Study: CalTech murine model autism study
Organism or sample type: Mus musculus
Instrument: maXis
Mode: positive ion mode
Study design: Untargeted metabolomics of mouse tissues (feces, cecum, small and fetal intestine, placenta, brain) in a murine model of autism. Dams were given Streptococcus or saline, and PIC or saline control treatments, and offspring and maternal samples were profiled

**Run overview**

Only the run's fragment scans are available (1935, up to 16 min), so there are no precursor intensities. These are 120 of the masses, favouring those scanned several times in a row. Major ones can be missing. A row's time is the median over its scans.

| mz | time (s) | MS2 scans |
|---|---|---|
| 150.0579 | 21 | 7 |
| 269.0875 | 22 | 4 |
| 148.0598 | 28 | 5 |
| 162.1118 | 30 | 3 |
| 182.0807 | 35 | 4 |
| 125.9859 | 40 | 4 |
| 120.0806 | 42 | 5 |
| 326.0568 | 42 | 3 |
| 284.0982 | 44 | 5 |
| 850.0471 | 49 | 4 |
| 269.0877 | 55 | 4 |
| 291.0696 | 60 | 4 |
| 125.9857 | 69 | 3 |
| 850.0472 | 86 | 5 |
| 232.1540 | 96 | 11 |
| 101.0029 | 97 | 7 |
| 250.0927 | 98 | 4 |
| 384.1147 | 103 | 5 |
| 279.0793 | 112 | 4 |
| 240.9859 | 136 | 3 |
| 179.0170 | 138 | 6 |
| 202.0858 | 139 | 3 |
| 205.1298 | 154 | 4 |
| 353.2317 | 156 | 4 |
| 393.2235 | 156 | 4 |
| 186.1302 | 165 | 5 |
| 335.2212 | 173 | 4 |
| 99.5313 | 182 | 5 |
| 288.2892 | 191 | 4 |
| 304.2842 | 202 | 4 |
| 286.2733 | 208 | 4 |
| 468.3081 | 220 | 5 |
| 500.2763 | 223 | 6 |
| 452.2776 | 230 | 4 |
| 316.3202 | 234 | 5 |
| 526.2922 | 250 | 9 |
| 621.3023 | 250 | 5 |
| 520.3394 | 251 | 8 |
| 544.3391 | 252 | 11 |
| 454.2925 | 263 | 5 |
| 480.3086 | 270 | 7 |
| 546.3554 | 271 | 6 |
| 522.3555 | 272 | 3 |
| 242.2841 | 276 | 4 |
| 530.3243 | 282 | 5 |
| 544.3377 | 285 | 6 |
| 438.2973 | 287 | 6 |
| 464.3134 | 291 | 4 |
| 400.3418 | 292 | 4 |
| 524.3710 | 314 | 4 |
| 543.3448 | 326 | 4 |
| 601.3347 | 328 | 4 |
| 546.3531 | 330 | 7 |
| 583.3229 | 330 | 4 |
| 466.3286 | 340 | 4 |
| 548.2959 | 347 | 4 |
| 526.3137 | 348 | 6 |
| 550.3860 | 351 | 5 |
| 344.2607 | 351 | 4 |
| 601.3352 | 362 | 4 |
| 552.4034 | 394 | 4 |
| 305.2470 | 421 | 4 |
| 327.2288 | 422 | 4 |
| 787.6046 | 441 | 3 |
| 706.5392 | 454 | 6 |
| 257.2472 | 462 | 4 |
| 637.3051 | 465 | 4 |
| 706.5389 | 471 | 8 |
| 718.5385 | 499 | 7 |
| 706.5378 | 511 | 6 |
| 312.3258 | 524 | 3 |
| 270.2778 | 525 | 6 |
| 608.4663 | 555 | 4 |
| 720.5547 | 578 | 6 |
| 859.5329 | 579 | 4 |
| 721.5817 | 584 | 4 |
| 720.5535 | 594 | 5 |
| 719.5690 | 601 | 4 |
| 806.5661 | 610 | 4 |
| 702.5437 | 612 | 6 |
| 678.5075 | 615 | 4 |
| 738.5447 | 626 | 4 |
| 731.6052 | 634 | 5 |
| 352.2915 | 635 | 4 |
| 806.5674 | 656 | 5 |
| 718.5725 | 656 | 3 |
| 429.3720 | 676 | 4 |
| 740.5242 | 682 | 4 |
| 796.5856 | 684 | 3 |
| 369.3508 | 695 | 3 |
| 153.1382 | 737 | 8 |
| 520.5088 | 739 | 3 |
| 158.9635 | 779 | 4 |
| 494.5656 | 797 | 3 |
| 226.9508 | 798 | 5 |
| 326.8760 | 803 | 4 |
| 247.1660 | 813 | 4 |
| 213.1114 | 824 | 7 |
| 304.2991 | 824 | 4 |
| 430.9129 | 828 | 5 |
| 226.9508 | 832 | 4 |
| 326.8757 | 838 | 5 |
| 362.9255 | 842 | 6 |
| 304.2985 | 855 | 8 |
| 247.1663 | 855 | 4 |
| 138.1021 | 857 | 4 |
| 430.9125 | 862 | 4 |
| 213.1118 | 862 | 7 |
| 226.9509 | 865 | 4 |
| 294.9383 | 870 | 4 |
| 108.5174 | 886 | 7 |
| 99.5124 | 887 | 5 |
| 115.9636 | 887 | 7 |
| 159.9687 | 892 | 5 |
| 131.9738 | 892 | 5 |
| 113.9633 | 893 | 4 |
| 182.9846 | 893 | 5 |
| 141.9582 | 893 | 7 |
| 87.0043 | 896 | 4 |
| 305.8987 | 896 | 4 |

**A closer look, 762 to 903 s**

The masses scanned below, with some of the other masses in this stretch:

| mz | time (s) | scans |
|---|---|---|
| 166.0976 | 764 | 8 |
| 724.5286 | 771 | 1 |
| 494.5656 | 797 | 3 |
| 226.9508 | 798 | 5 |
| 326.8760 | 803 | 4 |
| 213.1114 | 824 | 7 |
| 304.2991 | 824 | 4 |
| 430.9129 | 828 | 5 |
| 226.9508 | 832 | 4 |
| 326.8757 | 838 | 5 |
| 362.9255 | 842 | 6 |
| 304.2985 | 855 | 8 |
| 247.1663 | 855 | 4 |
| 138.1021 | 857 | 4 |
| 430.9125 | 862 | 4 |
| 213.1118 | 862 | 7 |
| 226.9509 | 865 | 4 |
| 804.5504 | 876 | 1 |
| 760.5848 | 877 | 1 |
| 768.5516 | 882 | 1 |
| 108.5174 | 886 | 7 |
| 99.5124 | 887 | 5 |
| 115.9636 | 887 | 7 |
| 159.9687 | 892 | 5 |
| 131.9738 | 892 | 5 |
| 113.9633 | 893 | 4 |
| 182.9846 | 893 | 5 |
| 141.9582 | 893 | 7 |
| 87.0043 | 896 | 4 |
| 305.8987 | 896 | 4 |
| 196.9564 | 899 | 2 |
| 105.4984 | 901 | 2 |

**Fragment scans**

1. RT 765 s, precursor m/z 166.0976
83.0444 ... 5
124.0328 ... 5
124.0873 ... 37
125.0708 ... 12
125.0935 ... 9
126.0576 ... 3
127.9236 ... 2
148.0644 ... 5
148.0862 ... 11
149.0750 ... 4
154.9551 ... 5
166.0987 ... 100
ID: Ion formula C8H12N3O+; adduct and structure open. Likely class: Organonitrogen compounds.
Annotated peaks: 166.0987: C8H12N3O+ precursor | 148.0862: C8H10N3+ loss of H2O | 125.0708: C6H9N2O+ loss of C2H3N | 124.0873: C6H10N3+ loss of C2H2O

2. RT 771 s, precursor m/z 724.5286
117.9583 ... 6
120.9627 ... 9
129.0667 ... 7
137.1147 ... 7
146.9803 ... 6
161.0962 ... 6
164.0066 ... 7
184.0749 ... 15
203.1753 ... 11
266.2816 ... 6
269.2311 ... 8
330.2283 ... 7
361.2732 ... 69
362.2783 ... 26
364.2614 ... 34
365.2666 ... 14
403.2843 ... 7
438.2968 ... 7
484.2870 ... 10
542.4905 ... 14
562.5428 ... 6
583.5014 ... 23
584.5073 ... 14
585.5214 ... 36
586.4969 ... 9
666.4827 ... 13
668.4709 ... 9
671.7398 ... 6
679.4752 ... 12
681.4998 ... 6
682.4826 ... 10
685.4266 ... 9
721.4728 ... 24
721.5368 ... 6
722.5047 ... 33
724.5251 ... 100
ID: Ion formula C41H75NO7P+; adduct and structure open. Likely class: Glycerophospholipids.
Annotated peaks: 724.5251: C41H75NO7P+ precursor | 682.4826: C38H69NO7P+ loss of C3H6 | 666.4827: C38H69NO6P+ loss of C3H6O | 586.4969: C34H69NO4P+ | 585.5214: C39H69O3+ | 542.4905: C36H64NO2+ | 438.2968: C21H45NO6P+ | 403.2843: C25H39O4+ | 361.2732: C23H37O3+ | 184.0749: C12H10NO+ | 161.0962: C11H13O+

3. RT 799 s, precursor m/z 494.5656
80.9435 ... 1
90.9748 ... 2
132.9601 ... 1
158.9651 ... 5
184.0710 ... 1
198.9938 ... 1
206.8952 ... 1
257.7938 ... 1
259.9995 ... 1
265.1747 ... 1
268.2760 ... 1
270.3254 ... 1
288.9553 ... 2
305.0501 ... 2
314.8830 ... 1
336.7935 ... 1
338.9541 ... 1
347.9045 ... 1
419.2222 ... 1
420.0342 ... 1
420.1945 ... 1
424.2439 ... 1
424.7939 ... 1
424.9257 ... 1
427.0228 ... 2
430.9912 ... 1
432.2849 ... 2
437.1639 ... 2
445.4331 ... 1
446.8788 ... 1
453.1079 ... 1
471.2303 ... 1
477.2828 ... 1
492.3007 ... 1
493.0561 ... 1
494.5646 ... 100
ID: Tentative composition C34H72N+.

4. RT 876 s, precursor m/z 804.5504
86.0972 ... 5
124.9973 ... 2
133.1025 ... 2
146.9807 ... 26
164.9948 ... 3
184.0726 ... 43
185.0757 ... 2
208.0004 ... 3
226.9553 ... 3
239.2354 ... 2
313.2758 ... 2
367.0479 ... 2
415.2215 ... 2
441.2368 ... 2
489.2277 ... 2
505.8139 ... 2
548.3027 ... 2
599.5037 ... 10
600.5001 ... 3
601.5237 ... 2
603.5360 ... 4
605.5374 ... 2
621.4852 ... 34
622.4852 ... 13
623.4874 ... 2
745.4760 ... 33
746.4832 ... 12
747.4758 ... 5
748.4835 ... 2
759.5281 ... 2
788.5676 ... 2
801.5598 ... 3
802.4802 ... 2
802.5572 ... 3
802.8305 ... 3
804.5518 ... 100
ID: Ion formula C44H80NNaO8P+; adduct and structure open. Likely class: Glycerophospholipids.
Annotated peaks: 804.5518: C44H80NNaO8P+ precursor | 759.5281: C43H77NaO7P+ loss of CH3NO | 748.4835: C40H72NNaO8P+ loss of C4H8 | 747.4758: C40H71NNaO8P+• | 746.4832: C41H72NaO8P+• | 745.4760: C41H71NaO8P+ loss of C3H9N | 239.2354: C16H31O+ | 146.9807: C2H5NaO4P+ | 86.0972: C5H12N+

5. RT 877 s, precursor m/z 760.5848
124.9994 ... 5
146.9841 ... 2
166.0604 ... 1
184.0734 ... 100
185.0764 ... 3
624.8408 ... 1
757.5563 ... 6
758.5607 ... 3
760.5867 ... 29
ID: [M+H]+ of PC 34:1, C42H82NO8P (rule-based lipid annotation). Only the total of carbons and double bonds is known.
Annotated peaks: 760.5867: C42H83NO8P+ precursor | 184.0734: C5H15NO4P+ | 124.9994: C2H6O4P+

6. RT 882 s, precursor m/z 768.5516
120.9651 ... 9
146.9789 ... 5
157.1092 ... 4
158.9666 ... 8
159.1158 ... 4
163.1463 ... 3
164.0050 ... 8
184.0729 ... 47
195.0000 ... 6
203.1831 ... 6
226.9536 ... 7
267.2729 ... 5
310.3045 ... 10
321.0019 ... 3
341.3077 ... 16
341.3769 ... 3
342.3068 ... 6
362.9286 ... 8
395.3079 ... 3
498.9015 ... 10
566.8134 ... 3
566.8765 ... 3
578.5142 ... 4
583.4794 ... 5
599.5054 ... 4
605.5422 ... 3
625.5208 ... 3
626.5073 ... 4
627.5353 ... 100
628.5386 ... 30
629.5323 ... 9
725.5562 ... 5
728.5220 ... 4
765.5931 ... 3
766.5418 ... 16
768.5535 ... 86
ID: Ion formula C43H79NO8P+; adduct and structure open. Likely class: Glycerophospholipids.
Annotated peaks: 768.5535: C43H79NO8P+ precursor | 627.5353: C41H71O4+ | 341.3077: C24H39N+• | 184.0729: C5H15NO4P+

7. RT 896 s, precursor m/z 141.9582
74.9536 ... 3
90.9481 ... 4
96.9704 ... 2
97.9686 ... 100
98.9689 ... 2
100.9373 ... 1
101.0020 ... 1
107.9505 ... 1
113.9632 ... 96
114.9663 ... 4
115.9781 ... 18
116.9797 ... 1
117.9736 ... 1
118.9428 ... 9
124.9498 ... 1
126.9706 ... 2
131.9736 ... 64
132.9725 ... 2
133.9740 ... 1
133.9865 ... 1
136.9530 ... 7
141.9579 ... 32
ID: Reads as inorganic or metal-containing ion.

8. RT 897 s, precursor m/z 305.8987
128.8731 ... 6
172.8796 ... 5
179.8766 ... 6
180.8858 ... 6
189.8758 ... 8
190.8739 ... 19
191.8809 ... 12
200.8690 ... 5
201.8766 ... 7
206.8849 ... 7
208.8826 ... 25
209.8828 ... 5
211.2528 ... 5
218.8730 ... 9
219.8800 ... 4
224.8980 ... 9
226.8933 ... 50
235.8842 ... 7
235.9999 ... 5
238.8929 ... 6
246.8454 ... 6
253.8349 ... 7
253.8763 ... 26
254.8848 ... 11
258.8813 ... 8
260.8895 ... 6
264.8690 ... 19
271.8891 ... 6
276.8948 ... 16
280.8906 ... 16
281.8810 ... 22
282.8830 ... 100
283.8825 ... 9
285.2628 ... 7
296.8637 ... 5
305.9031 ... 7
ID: Reads as inorganic or metal-containing ion. This scan alone may not settle the call.

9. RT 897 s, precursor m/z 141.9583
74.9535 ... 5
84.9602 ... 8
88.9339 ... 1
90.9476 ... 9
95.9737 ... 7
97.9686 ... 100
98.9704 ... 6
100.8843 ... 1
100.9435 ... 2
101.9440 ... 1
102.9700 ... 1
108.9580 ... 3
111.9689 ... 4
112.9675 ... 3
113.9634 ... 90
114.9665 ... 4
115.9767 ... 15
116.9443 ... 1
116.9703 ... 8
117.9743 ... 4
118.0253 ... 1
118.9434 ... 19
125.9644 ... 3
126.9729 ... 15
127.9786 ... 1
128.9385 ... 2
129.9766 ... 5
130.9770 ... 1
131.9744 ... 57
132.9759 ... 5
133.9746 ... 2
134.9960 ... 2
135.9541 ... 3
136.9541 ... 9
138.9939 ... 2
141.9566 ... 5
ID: Reads as inorganic or metal-containing ion.

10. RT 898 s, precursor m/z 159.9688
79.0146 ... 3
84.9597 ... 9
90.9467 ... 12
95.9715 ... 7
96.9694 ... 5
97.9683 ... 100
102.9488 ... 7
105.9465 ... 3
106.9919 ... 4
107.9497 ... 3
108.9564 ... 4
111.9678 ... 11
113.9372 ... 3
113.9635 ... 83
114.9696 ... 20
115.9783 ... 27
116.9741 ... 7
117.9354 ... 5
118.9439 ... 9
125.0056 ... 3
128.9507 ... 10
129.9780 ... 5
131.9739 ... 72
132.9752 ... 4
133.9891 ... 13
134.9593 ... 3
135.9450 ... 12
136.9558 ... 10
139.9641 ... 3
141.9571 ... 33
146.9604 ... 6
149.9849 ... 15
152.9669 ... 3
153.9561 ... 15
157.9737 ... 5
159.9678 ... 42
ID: Reads as inorganic or metal-containing ion.

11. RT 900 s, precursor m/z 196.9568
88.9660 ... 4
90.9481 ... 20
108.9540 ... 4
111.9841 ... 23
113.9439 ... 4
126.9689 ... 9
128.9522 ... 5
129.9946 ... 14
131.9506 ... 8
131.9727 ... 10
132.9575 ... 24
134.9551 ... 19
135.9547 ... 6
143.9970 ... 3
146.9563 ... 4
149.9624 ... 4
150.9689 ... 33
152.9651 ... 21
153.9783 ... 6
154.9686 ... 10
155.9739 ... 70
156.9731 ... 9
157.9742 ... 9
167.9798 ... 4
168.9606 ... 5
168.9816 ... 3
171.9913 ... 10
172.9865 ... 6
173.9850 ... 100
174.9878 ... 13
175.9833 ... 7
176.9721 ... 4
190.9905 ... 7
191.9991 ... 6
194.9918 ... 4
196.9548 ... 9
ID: Reads as inorganic or metal-containing ion.

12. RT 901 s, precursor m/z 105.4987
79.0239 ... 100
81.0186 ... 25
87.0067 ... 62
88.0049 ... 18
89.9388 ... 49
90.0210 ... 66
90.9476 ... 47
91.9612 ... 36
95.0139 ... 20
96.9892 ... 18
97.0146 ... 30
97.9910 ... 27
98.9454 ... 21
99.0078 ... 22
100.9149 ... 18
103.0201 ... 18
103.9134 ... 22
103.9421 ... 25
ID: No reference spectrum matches. No confident formula.

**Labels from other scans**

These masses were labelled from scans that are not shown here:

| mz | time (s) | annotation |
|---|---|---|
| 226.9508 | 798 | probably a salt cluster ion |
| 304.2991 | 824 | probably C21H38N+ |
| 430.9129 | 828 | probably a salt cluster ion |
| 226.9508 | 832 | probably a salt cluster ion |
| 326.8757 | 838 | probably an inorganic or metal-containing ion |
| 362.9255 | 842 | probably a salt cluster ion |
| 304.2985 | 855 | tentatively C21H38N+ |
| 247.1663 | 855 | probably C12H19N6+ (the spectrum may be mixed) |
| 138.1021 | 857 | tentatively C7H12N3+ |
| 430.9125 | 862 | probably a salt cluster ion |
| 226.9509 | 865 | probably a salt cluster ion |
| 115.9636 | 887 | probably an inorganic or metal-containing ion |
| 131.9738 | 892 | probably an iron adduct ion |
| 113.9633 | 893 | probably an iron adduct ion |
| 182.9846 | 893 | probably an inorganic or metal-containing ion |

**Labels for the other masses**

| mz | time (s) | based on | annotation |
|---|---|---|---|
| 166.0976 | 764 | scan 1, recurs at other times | C8H12N3O+ (perhaps background, or a peak's tail) |
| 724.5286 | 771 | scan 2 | C41H75NO7P+ |
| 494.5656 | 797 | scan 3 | tentatively C34H72N+ |
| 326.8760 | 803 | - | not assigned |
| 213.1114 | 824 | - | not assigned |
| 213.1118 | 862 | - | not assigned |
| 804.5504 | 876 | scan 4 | C44H80NNaO8P+ |
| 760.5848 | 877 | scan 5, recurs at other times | PC 34:1, C42H82NO8P [M+H]+ (perhaps background, or a peak's tail) |
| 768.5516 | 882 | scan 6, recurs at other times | C43H79NO8P+ (perhaps background, or a peak's tail) |
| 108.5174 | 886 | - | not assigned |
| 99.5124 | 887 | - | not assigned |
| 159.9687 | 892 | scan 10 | probably an inorganic or metal-containing ion |
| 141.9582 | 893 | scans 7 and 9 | probably an inorganic or metal-containing ion |
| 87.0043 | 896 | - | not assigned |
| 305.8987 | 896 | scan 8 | probably an inorganic or metal-containing ion |
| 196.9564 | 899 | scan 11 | probably an inorganic or metal-containing ion |
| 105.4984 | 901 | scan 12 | not assigned |